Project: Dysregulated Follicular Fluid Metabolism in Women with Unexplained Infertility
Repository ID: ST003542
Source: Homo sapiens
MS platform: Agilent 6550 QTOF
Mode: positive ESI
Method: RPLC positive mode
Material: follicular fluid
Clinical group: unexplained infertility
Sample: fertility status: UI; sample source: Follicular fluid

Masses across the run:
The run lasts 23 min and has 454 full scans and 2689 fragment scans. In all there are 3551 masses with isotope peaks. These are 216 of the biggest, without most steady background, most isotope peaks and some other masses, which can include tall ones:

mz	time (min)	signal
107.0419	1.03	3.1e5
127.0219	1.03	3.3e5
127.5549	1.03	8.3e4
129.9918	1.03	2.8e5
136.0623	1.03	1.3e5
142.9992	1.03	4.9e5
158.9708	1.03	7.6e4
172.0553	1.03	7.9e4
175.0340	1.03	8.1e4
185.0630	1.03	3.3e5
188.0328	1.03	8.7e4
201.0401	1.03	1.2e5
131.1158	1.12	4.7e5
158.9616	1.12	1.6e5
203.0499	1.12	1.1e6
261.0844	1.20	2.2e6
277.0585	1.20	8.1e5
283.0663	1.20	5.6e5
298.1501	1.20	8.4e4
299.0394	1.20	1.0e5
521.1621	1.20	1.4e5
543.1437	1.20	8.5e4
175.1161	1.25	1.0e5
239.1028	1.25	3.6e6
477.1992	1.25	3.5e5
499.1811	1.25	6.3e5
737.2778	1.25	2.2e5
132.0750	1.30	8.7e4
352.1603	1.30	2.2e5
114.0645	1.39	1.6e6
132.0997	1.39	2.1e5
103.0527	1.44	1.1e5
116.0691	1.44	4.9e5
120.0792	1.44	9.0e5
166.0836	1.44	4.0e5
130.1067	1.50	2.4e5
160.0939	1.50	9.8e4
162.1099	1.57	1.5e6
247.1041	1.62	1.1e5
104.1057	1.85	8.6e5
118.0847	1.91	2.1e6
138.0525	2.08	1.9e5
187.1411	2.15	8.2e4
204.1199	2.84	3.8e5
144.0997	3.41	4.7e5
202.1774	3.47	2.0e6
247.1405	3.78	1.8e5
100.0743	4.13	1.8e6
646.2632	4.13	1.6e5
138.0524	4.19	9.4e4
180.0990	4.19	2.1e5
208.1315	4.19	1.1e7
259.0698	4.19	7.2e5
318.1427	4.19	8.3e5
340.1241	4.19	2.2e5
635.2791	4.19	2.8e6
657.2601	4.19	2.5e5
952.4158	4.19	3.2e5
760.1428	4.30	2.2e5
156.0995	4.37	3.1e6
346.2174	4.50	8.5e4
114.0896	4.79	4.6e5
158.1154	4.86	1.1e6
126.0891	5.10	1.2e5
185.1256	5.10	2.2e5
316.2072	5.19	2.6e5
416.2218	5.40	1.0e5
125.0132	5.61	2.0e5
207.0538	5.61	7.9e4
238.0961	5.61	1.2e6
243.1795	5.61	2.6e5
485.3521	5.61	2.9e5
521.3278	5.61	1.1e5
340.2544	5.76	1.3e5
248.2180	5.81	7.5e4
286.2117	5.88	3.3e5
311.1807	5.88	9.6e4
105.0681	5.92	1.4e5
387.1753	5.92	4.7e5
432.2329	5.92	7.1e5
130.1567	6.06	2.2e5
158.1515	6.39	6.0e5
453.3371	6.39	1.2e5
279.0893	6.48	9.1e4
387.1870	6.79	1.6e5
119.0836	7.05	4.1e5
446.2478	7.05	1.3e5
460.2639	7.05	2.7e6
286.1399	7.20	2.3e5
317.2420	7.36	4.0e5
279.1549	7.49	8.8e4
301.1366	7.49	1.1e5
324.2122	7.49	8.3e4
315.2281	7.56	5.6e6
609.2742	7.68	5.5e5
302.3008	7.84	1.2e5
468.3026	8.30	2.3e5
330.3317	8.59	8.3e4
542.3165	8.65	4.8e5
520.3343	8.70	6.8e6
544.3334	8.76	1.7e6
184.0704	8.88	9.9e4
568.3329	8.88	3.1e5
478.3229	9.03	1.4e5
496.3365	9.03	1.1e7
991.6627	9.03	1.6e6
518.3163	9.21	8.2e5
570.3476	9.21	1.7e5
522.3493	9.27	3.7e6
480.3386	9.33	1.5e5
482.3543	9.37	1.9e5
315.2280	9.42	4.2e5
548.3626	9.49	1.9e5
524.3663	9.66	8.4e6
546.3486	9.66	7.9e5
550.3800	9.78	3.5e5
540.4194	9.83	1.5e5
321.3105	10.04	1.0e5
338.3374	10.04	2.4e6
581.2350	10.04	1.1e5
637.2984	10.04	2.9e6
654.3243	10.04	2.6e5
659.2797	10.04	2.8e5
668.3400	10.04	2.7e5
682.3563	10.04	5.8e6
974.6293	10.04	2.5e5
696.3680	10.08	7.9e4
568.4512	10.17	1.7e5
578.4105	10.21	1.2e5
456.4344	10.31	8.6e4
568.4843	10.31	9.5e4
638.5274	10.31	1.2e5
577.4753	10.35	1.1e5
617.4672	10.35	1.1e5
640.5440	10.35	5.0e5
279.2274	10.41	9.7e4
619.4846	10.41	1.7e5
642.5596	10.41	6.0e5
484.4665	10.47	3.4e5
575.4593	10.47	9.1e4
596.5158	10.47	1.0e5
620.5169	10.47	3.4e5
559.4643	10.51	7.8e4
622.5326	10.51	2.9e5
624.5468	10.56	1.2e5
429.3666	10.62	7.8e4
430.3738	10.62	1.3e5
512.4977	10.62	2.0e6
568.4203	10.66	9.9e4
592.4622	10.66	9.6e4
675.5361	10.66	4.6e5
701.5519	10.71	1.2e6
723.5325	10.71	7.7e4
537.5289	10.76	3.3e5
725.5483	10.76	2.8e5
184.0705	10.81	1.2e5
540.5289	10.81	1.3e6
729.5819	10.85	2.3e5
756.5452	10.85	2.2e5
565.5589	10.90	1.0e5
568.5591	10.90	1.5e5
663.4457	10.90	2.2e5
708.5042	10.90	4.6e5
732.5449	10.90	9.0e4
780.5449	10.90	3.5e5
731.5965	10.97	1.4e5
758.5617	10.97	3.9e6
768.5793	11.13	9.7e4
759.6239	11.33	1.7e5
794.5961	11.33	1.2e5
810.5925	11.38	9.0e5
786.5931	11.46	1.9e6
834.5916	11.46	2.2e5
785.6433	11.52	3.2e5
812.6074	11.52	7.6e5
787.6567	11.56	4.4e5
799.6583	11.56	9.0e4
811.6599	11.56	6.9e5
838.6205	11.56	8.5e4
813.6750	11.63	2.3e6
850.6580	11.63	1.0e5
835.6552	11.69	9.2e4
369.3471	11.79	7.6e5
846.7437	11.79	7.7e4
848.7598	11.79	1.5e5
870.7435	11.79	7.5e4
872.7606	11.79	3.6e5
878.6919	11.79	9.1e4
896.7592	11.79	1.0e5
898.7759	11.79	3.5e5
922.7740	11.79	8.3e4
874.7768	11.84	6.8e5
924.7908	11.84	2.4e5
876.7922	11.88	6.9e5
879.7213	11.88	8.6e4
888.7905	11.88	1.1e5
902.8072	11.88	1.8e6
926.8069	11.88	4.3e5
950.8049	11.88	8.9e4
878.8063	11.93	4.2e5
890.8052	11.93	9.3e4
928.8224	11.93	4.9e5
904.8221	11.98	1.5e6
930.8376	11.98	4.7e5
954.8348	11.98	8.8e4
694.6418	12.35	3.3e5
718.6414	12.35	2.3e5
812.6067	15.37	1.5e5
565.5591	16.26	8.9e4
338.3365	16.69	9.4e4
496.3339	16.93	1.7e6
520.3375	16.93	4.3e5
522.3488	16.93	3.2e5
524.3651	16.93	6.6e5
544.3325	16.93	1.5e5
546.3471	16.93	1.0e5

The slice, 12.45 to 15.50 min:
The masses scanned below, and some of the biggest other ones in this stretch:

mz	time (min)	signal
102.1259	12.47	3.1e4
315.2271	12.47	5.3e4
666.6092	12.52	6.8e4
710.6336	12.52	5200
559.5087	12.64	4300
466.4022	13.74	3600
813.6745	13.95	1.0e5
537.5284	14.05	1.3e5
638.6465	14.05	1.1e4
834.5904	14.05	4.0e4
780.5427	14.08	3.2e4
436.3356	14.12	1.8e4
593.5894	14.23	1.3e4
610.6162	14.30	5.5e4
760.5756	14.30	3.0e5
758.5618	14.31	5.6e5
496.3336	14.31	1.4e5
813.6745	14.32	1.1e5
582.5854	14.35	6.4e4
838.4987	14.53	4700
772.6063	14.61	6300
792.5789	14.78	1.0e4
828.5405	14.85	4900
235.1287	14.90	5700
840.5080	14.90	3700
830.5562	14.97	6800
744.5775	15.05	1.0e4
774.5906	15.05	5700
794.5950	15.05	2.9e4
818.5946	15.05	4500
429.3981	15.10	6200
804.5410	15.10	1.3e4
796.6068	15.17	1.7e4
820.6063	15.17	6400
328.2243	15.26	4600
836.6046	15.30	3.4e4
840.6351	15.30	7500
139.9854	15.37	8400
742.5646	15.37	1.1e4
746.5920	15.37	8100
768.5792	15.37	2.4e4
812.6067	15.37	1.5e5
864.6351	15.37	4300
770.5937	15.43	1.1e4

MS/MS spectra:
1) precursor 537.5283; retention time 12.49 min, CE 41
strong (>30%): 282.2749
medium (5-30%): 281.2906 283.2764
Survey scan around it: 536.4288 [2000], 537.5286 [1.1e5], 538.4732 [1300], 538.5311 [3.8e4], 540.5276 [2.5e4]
The ion is C34H69N2O2+. This scan alone may not settle the call. Much of the strong signal is not assigned to this ion.

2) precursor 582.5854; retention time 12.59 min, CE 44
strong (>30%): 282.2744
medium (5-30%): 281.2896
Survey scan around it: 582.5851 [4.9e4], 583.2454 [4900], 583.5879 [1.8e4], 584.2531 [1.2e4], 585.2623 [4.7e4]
The ion is C36H76N3O2+. Another ion of the same compound would help confirm this. Much of the strong signal is not assigned to this ion.

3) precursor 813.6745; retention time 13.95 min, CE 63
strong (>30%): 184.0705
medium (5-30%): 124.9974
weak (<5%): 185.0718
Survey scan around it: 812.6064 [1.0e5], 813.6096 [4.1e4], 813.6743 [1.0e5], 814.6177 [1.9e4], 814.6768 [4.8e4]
[M+H]+ of SM 42:2;O2, C47H93N2O6P (rule-based lipid annotation). Only the total of carbons and double bonds is known.
Peaks: 124.9974: C4HN2O3+

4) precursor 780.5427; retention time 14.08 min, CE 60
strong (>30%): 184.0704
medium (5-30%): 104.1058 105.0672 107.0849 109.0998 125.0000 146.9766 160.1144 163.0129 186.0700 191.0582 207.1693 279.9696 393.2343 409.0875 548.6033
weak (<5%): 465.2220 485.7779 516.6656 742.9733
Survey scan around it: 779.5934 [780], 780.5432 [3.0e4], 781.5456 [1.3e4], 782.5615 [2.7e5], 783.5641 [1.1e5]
The ion is C42H80NNaO8P+. Another ion of the same compound would help confirm this.
Peaks: 104.1058: C5H14NO+ | 107.0849: C8H11+ | 109.0998: C8H13+ | 207.1693: C12H24NaO+ | 393.2343: C17H39NaO6P+

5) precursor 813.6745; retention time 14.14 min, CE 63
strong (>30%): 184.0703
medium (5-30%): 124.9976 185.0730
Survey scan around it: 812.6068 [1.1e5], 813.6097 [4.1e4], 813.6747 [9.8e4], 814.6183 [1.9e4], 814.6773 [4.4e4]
Lipid: SM 42:2;O2 (C47H93N2O6P, [M+H]+). Sum composition; the individual chains are not resolved.
Peaks: 124.9976: C4HN2O3+

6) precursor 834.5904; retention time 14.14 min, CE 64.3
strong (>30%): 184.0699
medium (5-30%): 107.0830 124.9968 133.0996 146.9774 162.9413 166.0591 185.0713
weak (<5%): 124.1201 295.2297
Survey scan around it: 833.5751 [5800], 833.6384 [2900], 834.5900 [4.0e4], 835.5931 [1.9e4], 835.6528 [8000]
The ion is C46H86NNaO8P+. Another ion of the same compound would help confirm this.
Peaks: 133.0996: C10H13+ | 162.9413: C3O6P+

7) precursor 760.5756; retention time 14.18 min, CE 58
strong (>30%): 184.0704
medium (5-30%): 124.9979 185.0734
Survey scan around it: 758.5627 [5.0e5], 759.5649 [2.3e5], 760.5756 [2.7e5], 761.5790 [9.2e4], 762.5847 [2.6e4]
[M+H]+ of PC 34:1, C42H82NO8P (rule-based lipid annotation).
Peaks: 124.9979: C2H6O4P+

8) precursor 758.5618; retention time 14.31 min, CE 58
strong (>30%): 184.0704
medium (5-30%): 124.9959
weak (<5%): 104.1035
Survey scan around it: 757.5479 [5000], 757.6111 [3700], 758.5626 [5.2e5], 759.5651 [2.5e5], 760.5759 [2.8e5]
Level 3: PC 34:2 | C42H80NO8P | [M+H]+.

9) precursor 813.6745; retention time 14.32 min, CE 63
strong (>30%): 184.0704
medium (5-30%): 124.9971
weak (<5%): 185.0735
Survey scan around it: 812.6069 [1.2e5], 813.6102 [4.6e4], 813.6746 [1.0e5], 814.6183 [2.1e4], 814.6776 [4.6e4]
SM 42:2;O2, C47H93N2O6P, [M+H]+; sphingomyelin by its class-specific fragments.
Peaks: 124.9971: C4HN2O3+

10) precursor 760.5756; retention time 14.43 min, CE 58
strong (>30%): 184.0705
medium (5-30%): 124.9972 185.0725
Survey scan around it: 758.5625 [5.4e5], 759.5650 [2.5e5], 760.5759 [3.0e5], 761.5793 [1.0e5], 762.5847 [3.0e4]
[M+H]+ of PC 34:1, C42H82NO8P (rule-based lipid annotation).

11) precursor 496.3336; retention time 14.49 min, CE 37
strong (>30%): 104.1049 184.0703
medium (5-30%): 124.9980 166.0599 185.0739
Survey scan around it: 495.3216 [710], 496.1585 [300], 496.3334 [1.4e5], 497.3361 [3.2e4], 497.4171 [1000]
LPC 16:0, C24H50NO7P, [M+H]+; lysophosphatidylcholine by its class-specific fragments.
Peaks: 124.9980: C2H6O4P+

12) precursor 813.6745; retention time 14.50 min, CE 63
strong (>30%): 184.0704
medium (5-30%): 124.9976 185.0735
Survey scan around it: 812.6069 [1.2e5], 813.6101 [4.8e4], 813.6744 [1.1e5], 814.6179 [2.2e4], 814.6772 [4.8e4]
[M+H]+ of SM 42:2;O2, C47H93N2O6P (rule-based lipid annotation).
Peaks: 124.9976: C4HN2O3+

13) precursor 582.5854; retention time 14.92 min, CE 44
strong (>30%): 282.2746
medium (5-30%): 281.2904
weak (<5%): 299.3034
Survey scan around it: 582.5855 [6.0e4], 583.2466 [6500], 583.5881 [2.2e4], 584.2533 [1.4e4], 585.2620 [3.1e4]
Best ion formula, uncertain: C36H76N3O2+. Another ion of the same compound would help confirm this. Much of the strong signal is not assigned to this ion.

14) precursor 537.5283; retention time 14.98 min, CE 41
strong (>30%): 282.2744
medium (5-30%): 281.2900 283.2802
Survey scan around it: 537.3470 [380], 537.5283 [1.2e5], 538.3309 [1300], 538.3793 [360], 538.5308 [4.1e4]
The ion is C34H69N2O2+. This scan alone may not settle the call. Much of the strong signal is not assigned to this ion.

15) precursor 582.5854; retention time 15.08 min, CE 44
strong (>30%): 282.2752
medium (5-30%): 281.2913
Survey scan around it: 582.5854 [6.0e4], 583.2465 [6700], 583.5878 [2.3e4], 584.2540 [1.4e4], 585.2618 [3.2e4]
Best ion formula, uncertain: C36H76N3O2+.
Structure candidates for C36H72N2O2 [M+NH4]+, most likely first: 43% N-[2-(hexadecanoylamino)ethyl]octadecanamide, CCCCCCCCCCCCCCCCCC(=O)NCCNC(=O)CCCCCCCCCCCCCCC | 57% not listed
Peaks: 281.2913: C18H37N2+ | 282.2752: C18H36NO+

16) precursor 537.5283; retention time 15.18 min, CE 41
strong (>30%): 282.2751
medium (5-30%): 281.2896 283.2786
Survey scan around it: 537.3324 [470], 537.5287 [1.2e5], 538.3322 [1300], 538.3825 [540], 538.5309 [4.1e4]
The ion is C34H69N2O2+. This scan alone may not settle the call. Much of the strong signal is not assigned to this ion.

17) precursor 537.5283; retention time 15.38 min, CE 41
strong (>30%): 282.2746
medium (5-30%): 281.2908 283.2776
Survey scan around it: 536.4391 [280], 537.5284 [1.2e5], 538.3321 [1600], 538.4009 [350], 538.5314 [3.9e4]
The ion is C34H69N2O2+. This scan alone may not settle the call. Much of the strong signal is not assigned to this ion.

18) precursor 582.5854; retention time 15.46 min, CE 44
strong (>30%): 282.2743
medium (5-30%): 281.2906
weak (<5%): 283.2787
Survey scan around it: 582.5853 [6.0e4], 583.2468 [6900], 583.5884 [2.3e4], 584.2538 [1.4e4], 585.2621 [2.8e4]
Best ion formula, uncertain: C36H76N3O2+. Another ion of the same compound would help confirm this. Much of the strong signal is not assigned to this ion.

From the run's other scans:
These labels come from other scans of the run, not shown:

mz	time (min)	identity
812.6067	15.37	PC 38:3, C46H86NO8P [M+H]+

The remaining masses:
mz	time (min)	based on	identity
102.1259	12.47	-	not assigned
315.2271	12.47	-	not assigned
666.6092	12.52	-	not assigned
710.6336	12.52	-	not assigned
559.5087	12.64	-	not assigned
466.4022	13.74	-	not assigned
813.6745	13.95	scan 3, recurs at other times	SM 42:2;O2, C47H93N2O6P [M+H]+ (perhaps background, or a peak's tail)
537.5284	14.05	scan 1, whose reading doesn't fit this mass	not assigned
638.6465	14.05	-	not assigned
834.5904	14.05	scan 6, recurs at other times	probably C46H86NNaO8P+ (perhaps background, or a peak's tail)
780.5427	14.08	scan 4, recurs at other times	probably C42H80NNaO8P+ (perhaps background, or a peak's tail)
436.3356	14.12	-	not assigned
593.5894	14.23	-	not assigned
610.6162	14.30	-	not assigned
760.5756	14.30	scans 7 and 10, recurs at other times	PC 34:1, C42H82NO8P [M+H]+ (perhaps background, or a peak's tail)
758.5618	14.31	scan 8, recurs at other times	PC 34:2, C42H80NO8P [M+H]+ (perhaps background, or a peak's tail)
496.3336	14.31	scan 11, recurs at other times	LPC 16:0, C24H50NO7P [M+H]+ (perhaps background, or a peak's tail)
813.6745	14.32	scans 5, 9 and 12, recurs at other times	SM 42:2;O2, C47H93N2O6P [M+H]+ (perhaps background, or a peak's tail)
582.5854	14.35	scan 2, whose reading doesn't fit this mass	not assigned
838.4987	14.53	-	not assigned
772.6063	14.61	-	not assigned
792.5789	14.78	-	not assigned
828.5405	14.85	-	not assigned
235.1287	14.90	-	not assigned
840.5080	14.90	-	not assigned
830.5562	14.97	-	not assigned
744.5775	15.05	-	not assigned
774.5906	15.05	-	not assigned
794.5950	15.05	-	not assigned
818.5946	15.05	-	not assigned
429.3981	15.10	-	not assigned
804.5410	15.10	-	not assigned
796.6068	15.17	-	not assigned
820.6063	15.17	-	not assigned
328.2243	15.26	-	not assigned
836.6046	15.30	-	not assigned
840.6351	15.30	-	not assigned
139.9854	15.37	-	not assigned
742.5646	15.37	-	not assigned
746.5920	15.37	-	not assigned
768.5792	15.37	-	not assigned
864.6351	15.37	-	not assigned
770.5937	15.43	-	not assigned